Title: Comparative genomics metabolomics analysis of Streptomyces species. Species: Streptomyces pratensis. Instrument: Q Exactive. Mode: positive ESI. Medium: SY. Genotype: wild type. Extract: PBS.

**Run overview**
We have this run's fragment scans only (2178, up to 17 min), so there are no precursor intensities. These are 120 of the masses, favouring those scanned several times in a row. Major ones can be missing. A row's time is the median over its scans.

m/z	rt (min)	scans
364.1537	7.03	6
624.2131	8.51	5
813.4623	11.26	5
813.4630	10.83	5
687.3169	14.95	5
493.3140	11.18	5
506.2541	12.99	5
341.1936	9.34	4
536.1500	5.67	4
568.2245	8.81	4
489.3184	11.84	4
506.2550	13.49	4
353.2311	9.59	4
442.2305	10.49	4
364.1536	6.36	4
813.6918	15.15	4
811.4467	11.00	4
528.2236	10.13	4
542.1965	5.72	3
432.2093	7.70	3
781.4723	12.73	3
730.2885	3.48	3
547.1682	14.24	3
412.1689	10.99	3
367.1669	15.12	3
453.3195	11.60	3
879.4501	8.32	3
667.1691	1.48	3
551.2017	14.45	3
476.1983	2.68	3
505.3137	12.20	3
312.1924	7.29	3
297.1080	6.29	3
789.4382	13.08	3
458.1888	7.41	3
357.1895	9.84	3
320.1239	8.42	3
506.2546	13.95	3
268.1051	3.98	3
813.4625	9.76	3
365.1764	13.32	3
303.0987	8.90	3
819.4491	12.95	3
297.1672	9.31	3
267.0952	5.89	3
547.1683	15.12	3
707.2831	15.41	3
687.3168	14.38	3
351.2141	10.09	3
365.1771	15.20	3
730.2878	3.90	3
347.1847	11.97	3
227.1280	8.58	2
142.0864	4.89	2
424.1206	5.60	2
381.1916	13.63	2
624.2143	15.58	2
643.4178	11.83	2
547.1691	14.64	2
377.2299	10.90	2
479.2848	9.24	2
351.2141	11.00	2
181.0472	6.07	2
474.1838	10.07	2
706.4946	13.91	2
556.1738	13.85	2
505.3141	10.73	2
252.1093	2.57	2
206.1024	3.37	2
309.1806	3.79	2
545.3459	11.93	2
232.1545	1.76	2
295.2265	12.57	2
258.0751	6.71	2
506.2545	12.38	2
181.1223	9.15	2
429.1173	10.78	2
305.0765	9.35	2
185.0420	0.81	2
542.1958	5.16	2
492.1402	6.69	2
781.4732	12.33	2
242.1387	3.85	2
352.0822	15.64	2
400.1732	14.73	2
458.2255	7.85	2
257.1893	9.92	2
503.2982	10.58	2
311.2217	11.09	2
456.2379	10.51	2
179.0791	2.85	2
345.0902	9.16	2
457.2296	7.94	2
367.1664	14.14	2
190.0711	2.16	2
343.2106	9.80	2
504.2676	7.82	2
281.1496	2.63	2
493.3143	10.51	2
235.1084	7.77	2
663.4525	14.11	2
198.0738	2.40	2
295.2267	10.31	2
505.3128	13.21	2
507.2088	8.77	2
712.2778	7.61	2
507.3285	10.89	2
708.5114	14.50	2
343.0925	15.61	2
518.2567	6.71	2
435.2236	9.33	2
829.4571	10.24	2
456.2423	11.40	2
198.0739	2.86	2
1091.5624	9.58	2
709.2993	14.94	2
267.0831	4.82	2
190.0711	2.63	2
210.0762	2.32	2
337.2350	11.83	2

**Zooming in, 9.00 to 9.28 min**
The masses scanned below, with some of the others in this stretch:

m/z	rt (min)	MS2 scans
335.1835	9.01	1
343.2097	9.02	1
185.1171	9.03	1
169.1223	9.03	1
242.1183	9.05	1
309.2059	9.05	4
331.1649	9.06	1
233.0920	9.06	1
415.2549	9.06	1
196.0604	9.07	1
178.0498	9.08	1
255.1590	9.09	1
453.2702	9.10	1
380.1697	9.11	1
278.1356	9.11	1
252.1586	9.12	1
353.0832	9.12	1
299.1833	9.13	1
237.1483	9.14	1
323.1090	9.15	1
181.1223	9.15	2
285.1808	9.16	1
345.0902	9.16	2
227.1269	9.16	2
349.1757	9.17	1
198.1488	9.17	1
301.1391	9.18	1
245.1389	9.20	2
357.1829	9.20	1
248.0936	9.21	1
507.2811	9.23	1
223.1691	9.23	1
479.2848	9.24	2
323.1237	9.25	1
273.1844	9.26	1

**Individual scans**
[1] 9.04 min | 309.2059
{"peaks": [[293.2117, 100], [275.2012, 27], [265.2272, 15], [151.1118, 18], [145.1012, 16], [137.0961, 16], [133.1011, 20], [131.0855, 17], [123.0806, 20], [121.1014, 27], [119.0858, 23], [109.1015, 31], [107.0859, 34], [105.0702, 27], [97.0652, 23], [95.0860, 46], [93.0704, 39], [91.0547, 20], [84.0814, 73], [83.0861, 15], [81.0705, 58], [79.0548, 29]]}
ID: Fragments with one fitting formula: 151.1118 C10H15O+, 145.1012 C11H13+, 137.0961 C9H13O+, 133.1011 C10H13+, 131.0855 C10H11+, 123.0806 C8H11O+, 121.1014 C9H13+, 119.0858 C9H11+, 109.1015 C8H13+, 107.0859 C8H11+, 105.0702 C8H9+, 97.0652 C6H9O+, 95.0860 C7H11+, 93.0704 C7H9+, 91.0547 C7H7+, 84.0814 C5H10N+, 83.0861 C6H11+, 81.0705 C6H9+, 79.0548 C6H7+. Commonly read as 91.0547 (benzyl or tropylium), 84.0814 (lysine or pipecolate immonium), though other structures fit. Formula: undetermined. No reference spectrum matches.

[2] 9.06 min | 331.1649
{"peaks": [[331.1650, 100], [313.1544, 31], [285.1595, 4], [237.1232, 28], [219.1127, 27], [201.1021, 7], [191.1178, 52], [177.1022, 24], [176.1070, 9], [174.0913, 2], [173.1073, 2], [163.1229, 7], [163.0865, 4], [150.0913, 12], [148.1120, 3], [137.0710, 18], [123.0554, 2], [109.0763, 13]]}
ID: Likely formula C18H22N2O4 ([M+H]+, ion C18H23N2O4+). Estimated probability 0.74.
Fragment ions: 109.0763 = C6H9N2+ | 123.0554 = C6H7N2O+ | 137.0710 = C7H9N2O+ (loss of C11H14O3) | 148.1120 = C10H14N+ (loss of C8H9NO4) | 150.0913 = C9H12NO+ (loss of C9H11NO3) | 163.0865 = C9H11N2O+ (loss of C9H12O3) | 163.1229 = C10H15N2+ (loss of C8H8O4) | 173.1073 = C11H13N2+ (loss of C7H10O4) | 174.0913 = C11H12NO+ (loss of C7H11NO3) | 176.1070 = C11H14NO+ (loss of C7H9NO3) | 177.1022 = C10H13N2O+ (loss of C8H10O3) | 191.1178 = C11H15N2O+ (loss of C7H8O3) | 201.1021 = C12H13N2O+ (loss of C6H10O3) | 219.1127 = C12H15N2O2+ (loss of C6H8O2) | 237.1232 = C12H17N2O3+ (loss of C6H6O) | 285.1595 = C17H21N2O2+ (loss of CH2O2) | 313.1544 = C18H21N2O3+ (loss of H2O) | 331.1650 = precursor

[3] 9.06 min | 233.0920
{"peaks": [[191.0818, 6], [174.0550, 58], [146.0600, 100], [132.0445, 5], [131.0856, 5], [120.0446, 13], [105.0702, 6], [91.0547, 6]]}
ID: Ion formula probably C12H13N2O3+. The call may need more than this one scan. Estimated probability 0.82.
Fragment ions: 91.0547 = C7H7+ (loss of C5H6N2O3) | 105.0702 = C8H9+ (loss of C4H4N2O3) | 120.0446 = C7H6NO+ (loss of C5H7NO2) | 131.0856 = C10H11+ (loss of C2H2N2O3) | 132.0445 = C8H6NO+ (loss of C4H7NO2) | 146.0600 = C9H8NO+ (loss of C3H5NO2) | 174.0550 = C10H8NO2+ (loss of C2H5NO) | 191.0818 = C10H11N2O2+ (loss of C2H2O)
Candidates, with the chance of each: CC(=O)NC1CC(=O)c2ccccc2NC1=O as [M+H]+ (in silico) 0.12 | CC(=O)NC(=O)Cc1c[nH]c2ccc(O)cc12 as [M+H]+ (in silico) 0.04 | 2-acetamido-4-(2-aminophenyl)-4-oxobutanoic acid, CC(=O)NC(CC(=O)c1ccccc1N)C(=O)O as [M+H-H2O]+ 0.03 | none of these 0.81

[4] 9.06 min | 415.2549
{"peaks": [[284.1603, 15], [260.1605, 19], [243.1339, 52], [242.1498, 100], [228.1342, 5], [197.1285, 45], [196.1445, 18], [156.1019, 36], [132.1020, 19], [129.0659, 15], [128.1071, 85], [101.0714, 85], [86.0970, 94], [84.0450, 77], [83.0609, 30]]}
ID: Likely formula C19H34N4O6 ([M+H]+, ion C19H35N4O6+). Estimated probability 1.00. Class: Carboxylic acids and derivatives.
Fragment ions: 83.0609 = C4H7N2+ | 84.0450 = C4H6NO+ | 86.0970 = C5H12N+ | 101.0714 = C4H9N2O+ | 128.1071 = C7H14NO+ | 129.0659 = C5H9N2O2+ | 132.1020 = C6H14NO2+ | 156.1019 = C8H14NO2+ | 196.1445 = C10H18N3O+ | 197.1285 = C10H17N2O2+ | 228.1342 = C10H18N3O3+ (loss of C9H17NO3) | 242.1498 = C11H20N3O3+ (loss of C8H15NO3) | 243.1339 = C11H19N2O4+ (loss of C8H16N2O2) | 260.1605 = C11H22N3O4+ (loss of C8H13NO2) | 284.1603 = C13H22N3O4+ (loss of C6H13NO2)

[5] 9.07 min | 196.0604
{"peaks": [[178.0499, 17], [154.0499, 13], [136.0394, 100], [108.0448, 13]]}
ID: [M+H]+ of C9H9NO4, probably N-Acetyl Mesalazine, CC(=O)Nc1ccc(O)c(C(=O)O)c1. Estimated probability 0.83. Class: Benzene and substituted derivatives.
Fragment ions: 108.0448 = C6H6NO+ (loss of C3H4O3) | 136.0394 = C7H6NO2+ (loss of C2H4O2) | 154.0499 = C7H8NO3+ (loss of C2H2O) | 178.0499 = C9H8NO3+ (loss of H2O)
Candidates for C9H9NO4 [M+H]+, with the chance of each: N-Acetyl Mesalazine, CC(=O)Nc1ccc(O)c(C(=O)O)c1 0.83 | none of these 0.17

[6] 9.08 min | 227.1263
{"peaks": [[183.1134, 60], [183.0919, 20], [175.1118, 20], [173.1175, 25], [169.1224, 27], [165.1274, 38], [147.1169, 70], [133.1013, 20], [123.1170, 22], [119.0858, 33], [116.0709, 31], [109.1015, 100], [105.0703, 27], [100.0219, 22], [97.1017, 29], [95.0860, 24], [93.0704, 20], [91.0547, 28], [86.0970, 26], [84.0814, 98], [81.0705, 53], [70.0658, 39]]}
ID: Fragments with one fitting formula: 173.1175 C9H17O3+, 169.1224 C10H17O2+, 165.1274 C11H17O+, 147.1169 C11H15+, 133.1013 C10H13+, 123.1170 C9H15+, 119.0858 C9H11+, 109.1015 C8H13+, 105.0703 C8H9+, 97.1017 C7H13+, 95.0860 C7H11+, 86.0970 C5H12N+, 84.0814 C5H10N+, 70.0658 C4H8N+. Commonly read as 86.0970 (leucine or isoleucine immonium), 84.0814 (lysine or pipecolate immonium), 70.0658 (proline immonium), though other structures fit. Formula: undetermined. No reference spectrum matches.

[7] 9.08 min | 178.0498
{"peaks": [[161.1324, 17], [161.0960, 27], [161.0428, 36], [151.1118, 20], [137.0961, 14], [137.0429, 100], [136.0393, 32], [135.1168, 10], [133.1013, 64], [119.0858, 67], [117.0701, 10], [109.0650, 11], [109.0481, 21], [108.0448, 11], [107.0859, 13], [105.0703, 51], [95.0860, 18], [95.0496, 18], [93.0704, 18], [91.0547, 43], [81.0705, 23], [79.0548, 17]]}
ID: Ion formula probably C9H8NO3+. Much of the strong signal is not assigned to this ion.

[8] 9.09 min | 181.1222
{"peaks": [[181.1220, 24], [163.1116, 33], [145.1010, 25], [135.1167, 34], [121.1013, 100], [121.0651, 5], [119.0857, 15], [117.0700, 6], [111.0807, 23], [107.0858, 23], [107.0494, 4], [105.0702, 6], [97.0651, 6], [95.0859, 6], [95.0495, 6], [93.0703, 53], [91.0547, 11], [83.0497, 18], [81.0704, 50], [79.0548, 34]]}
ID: Composition C11H17O2+; not identified further. Estimated probability 1.00.
Fragment ions: 79.0548 = C6H7+ (loss of C5H10O2) | 81.0704 = C6H9+ (loss of C5H8O2) | 83.0497 = C5H7O+ (loss of C6H10O) | 91.0547 = C7H7+ (loss of C4H10O2) | 93.0703 = C7H9+ (loss of C4H8O2) | 95.0495 = C6H7O+ (loss of C5H10O) | 95.0859 = C7H11+ (loss of C4H6O2) | 97.0651 = C6H9O+ (loss of C5H8O) | 105.0702 = C8H9+ (loss of C3H8O2) | 107.0494 = C7H7O+ (loss of C4H10O) | 107.0858 = C8H11+ (loss of C3H6O2) | 111.0807 = C7H11O+ (loss of C4H6O) | 117.0700 = C9H9+ | 119.0857 = C9H11+ (loss of C2H6O2) | 121.0651 = C8H9O+ (loss of C3H8O) | 121.1013 = C9H13+ (loss of C2H4O2) | 135.1167 = C10H15+ (loss of CH2O2) | 145.1010 = C11H13+ (loss of 2 H2O) | 163.1116 = C11H15O+ (loss of H2O) | 181.1220 = precursor

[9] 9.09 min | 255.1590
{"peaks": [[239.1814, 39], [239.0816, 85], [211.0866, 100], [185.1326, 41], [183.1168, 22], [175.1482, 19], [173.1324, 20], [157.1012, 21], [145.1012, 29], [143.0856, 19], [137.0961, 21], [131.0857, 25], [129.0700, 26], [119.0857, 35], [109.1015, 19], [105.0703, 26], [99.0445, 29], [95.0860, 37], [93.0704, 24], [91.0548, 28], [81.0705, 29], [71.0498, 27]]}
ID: Losses from the precursor: C6H10O4 to 109.1015. Fragments with one fitting formula: 137.0961 C9H13O+, 119.0857 C9H11+, 109.1015 C8H13+, 105.0703 C8H9+, 99.0445 C5H7O2+, 95.0860 C7H11+, 93.0704 C7H9+, 91.0548 C7H7+, 81.0705 C6H9+, 71.0498 C4H7O+. Commonly read as 91.0548 (benzyl or tropylium), though other structures fit. Formula: undetermined. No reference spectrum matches.

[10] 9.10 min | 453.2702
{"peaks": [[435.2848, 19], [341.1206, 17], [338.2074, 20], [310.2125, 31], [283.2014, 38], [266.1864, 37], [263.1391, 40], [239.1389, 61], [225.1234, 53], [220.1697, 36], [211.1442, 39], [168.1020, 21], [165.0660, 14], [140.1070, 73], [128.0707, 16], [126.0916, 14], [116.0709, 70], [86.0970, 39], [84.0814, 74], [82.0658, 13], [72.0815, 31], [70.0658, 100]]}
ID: Ion formula probably C22H37N4O6+. A better scan would help confirm this. Estimated probability 0.89.
Fragment ions: 70.0658 = C4H8N+ | 72.0815 = C4H10N+ | 82.0658 = C5H8N+ | 84.0814 = C5H10N+ | 86.0970 = C5H12N+ | 116.0709 = C5H10NO2+ | 126.0916 = C7H12NO+ | 128.0707 = C6H10NO2+ | 140.1070 = C8H14NO+ | 165.0660 = C8H9N2O2+ | 168.1020 = C9H14NO2+ | 211.1442 = C11H19N2O2+ | 220.1697 = C14H22NO+ | 225.1234 = C11H17N2O3+ | 239.1389 = C12H19N2O3+ | 263.1391 = C14H19N2O3+ (loss of C8H18N2O3) | 266.1864 = C14H24N3O2+ (loss of C8H13NO4) | 283.2014 = C15H27N2O3+ (loss of C7H10N2O3) | 310.2125 = C16H28N3O3+ (loss of C6H9NO3) | 338.2074 = C17H28N3O4+ (loss of C5H9NO2)

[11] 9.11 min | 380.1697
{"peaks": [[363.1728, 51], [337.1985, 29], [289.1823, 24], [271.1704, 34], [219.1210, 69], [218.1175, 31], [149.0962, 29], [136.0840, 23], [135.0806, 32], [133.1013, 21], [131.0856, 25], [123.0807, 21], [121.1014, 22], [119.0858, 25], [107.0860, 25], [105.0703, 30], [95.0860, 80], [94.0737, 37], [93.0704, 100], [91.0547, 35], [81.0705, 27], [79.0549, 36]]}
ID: Likely formula C19H25NO7 ([M+H]+, ion C19H26NO7+). A better scan would help confirm this. Estimated probability 0.83.
Fragment ions: 79.0549 = C6H7+ | 81.0705 = C6H9+ | 91.0547 = C7H7+ | 93.0704 = C7H9+ | 95.0860 = C7H11+ | 105.0703 = C8H9+ | 107.0860 = C8H11+ | 119.0858 = C9H11+ | 121.1014 = C9H13+ | 123.0807 = C8H11O+ | 131.0856 = C10H11+ | 133.1013 = C10H13+ | 135.0806 = C9H11O+ | 149.0962 = C10H13O+ | 218.1175 = C13H16NO2+ (loss of C6H10O5) | 271.1704 = C18H23O2+ (loss of CH3NO5)

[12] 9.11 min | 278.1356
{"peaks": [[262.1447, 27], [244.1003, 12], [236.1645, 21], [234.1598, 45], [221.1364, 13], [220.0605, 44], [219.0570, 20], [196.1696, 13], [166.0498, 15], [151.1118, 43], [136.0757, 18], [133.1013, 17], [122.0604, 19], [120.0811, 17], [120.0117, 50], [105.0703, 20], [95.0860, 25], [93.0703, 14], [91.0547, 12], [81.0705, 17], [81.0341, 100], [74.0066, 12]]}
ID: Fragments with one fitting formula: 151.1118 C10H15O+, 136.0757 C8H10NO+, 133.1013 C10H13+, 122.0604 C7H8NO+, 120.0811 C8H10N+, 105.0703 C8H9+, 95.0860 C7H11+, 93.0703 C7H9+, 91.0547 C7H7+, 81.0705 C6H9+, 81.0341 C5H5O+. Commonly read as 136.0757 (tyrosine immonium), 120.0811 (phenylalanine immonium), though other structures fit. Formula: undetermined. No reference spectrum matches.

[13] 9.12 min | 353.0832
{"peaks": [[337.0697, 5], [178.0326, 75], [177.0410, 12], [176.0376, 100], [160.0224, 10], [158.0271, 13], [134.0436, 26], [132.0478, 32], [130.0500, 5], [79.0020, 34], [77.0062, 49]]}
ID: Fragments with one fitting formula: 130.0500 C5H8NO3+. Ranked ion formulas (unconfirmed): C12H21N2O6S2+, score 0.10. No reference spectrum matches.

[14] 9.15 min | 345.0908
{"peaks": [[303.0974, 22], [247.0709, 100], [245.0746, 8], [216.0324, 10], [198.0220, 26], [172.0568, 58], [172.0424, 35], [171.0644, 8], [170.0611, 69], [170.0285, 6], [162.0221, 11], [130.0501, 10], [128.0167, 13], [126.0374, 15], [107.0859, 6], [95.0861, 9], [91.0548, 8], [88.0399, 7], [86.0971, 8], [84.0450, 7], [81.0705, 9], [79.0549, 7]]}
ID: Fragments with one fitting formula: 130.0501 C5H8NO3+, 107.0859 C8H11+, 95.0861 C7H11+, 91.0548 C7H7+, 88.0399 C3H6NO2+, 86.0971 C5H12N+, 84.0450 C4H6NO+, 81.0705 C6H9+, 79.0549 C6H7+. Formula: undetermined. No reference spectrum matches.

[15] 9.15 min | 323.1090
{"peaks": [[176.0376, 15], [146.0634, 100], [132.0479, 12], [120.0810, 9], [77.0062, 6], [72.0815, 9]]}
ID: Fragments with one fitting formula: 120.0810 C8H10N+, 72.0815 C4H10N+. Ranked ion formulas (unconfirmed): C12H23N2O4S2+, score 0.48. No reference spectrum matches.

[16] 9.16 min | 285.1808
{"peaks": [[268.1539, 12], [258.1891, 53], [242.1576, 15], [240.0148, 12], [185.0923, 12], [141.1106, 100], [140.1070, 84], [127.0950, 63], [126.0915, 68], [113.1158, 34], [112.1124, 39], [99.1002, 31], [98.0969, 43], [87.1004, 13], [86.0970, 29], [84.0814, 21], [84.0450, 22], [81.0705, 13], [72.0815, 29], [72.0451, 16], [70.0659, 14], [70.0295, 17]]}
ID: Ion formula probably C14H25N2O4+. Estimated probability 0.61.
Fragment ions: 70.0295 = C3H4NO+ | 70.0659 = C4H8N+ | 72.0451 = C3H6NO+ | 72.0815 = C4H10N+ | 81.0705 = C6H9+ | 84.0450 = C4H6NO+ | 84.0814 = C5H10N+ | 86.0970 = C5H12N+ (loss of C9H13NO4) | 98.0969 = C6H12N+ (loss of C8H13NO4) | 112.1124 = C7H14N+ (loss of C7H11NO4) | 126.0915 = C7H12NO+ (loss of C7H13NO3) | 140.1070 = C8H14NO+ (loss of C6H11NO3) | 185.0923 = C8H13N2O3+ (loss of C6H12O)

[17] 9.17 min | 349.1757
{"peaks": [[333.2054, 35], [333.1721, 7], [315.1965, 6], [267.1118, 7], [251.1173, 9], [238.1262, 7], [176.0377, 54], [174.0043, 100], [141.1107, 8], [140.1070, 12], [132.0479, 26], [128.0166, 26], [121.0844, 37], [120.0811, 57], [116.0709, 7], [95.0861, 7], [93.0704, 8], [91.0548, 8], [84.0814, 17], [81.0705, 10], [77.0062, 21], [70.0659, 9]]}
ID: Ion formula probably C18H25N2O5+. A better scan would help confirm this.

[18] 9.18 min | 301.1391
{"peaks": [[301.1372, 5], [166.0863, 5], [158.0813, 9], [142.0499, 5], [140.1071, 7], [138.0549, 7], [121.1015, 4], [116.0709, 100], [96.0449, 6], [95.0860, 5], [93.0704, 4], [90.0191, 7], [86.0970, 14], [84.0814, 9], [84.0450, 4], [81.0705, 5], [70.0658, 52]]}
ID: Likely formula C13H20N2O6 ([M+H]+, ion C13H21N2O6+). Estimated probability 0.94. Class: Carboxylic acids and derivatives.
Fragment ions: 70.0658 = C4H8N+ | 81.0705 = C6H9+ | 84.0450 = C4H6NO+ | 84.0814 = C5H10N+ | 86.0970 = C5H12N+ | 90.0191 = C2H4NO3+ | 93.0704 = C7H9+ | 95.0860 = C7H11+ | 96.0449 = C5H6NO+ | 116.0709 = C5H10NO2+ (loss of C8H11NO4) | 121.1015 = C9H13+ (loss of C4H8N2O6) | 138.0549 = C7H8NO2+ (loss of C6H13NO4) | 140.1071 = C8H14NO+ (loss of C5H7NO5) | 142.0499 = C6H8NO3+ (loss of C7H13NO3) | 158.0813 = C7H12NO3+ (loss of C6H9NO3) | 166.0863 = C9H12NO2+ (loss of C4H9NO4) | 301.1372 = precursor
Candidates for C13H20N2O6 [M+H]+, with the chance of each: CCC(C)C(NC(=O)C(=O)O)C(=O)N1CCCC1C(=O)O (in silico) 0.07 | CC(C)CC(NC(=O)C(=O)O)C(=O)N1CCCC1C(=O)O (in silico) 0.04 | none of these 0.89

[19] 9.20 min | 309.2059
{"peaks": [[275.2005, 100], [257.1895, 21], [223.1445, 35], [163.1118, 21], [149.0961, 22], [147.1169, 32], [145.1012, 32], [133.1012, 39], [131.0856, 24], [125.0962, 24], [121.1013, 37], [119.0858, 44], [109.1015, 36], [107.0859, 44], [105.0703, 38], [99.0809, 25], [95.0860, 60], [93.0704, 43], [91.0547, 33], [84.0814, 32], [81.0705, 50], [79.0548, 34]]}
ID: Fragments with one fitting formula: 163.1118 C11H15O+, 149.0961 C10H13O+, 147.1169 C11H15+, 145.1012 C11H13+, 133.1012 C10H13+, 131.0856 C10H11+, 125.0962 C8H13O+, 121.1013 C9H13+, 119.0858 C9H11+, 109.1015 C8H13+, 107.0859 C8H11+, 105.0703 C8H9+, 99.0809 C6H11O+, 95.0860 C7H11+, 93.0704 C7H9+, 91.0547 C7H7+, 84.0814 C5H10N+, 81.0705 C6H9+, 79.0548 C6H7+. Commonly read as 91.0547 (benzyl or tropylium), 84.0814 (lysine or pipecolate immonium), though other structures fit. Formula: undetermined. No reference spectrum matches.

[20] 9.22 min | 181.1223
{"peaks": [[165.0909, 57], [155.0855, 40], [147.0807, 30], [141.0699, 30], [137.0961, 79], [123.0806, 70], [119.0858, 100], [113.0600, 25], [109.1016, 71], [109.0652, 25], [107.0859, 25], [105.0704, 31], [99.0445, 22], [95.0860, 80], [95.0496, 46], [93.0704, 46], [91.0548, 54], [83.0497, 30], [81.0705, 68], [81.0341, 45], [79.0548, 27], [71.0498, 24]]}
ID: Composition C11H17O2+; not identified further. Estimated probability 0.92.
Fragment ions: 71.0498 = C4H7O+ (loss of C7H10O) | 79.0548 = C6H7+ (loss of C5H10O2) | 81.0341 = C5H5O+ (loss of C6H12O) | 81.0705 = C6H9+ (loss of C5H8O2) | 83.0497 = C5H7O+ (loss of C6H10O) | 91.0548 = C7H7+ (loss of C4H10O2) | 93.0704 = C7H9+ (loss of C4H8O2) | 95.0496 = C6H7O+ (loss of C5H10O) | 95.0860 = C7H11+ (loss of C4H6O2) | 99.0445 = C5H7O2+ (loss of C6H10) | 105.0704 = C8H9+ (loss of C3H8O2) | 107.0859 = C8H11+ (loss of C3H6O2) | 109.0652 = C7H9O+ (loss of C4H8O) | 109.1016 = C8H13+ (loss of C3H4O2) | 113.0600 = C6H9O2+ (loss of C5H8) | 119.0858 = C9H11+ (loss of C2H6O2) | 123.0806 = C8H11O+ (loss of C3H6O) | 137.0961 = C9H13O+ (loss of C2H4O) | 147.0807 = C10H11O+ | 165.0909 = C10H13O2+ (loss of CH4)

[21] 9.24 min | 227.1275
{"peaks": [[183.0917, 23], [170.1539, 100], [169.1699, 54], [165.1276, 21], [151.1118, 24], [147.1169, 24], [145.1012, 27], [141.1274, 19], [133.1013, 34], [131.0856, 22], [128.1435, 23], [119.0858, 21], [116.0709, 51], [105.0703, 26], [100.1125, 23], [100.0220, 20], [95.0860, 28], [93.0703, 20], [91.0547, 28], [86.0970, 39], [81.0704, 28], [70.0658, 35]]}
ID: Losses from the precursor: C3H2O3 to 141.1274, C5H8O4 to 95.0860, C6H10O4 to 81.0704. Fragments with one fitting formula: 165.1276 C11H17O+, 151.1118 C10H15O+, 147.1169 C11H15+, 141.1274 C9H17O+, 133.1013 C10H13+, 119.0858 C9H11+, 105.0703 C8H9+, 95.0860 C7H11+, 93.0703 C7H9+, 91.0547 C7H7+, 86.0970 C5H12N+, 81.0704 C6H9+, 70.0658 C4H8N+. Commonly read as 91.0547 (benzyl or tropylium), 86.0970 (leucine or isoleucine immonium), 70.0658 (proline immonium), though other structures fit. Formula: undetermined. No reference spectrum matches.

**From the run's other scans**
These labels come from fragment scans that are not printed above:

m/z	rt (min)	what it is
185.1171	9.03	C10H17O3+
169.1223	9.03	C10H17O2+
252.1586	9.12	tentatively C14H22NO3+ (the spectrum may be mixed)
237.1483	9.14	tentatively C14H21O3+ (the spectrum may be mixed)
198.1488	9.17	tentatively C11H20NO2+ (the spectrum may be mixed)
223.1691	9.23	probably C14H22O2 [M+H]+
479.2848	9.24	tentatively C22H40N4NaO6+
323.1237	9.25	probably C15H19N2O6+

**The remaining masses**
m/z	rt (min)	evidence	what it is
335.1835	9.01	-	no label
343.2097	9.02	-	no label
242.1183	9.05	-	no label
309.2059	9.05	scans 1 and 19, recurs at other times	no label (perhaps background, or a peak's tail)
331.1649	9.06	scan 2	probably C18H22N2O4 [M+H]+
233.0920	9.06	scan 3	tentatively C12H13N2O3+
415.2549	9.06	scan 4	probably C19H34N4O6 [M+H]+
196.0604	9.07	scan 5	likely N-Acetyl Mesalazine, C9H9NO4 [M+H]+
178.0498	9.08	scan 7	tentatively C9H8NO3+ (the spectrum may be mixed)
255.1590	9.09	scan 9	no label
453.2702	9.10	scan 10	tentatively C22H37N4O6+
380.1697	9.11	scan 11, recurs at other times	probably C19H25NO7 [M+H]+ (perhaps background, or a peak's tail)
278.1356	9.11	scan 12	no label
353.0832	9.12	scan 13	no label
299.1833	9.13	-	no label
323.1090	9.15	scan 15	no label
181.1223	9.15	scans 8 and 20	C11H17O2+
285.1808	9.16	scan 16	tentatively C14H25N2O4+
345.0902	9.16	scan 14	no label
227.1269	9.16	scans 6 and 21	no label
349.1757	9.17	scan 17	tentatively C18H25N2O5+
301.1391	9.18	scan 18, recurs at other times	probably C13H20N2O6 [M+H]+ (perhaps background, or a peak's tail)
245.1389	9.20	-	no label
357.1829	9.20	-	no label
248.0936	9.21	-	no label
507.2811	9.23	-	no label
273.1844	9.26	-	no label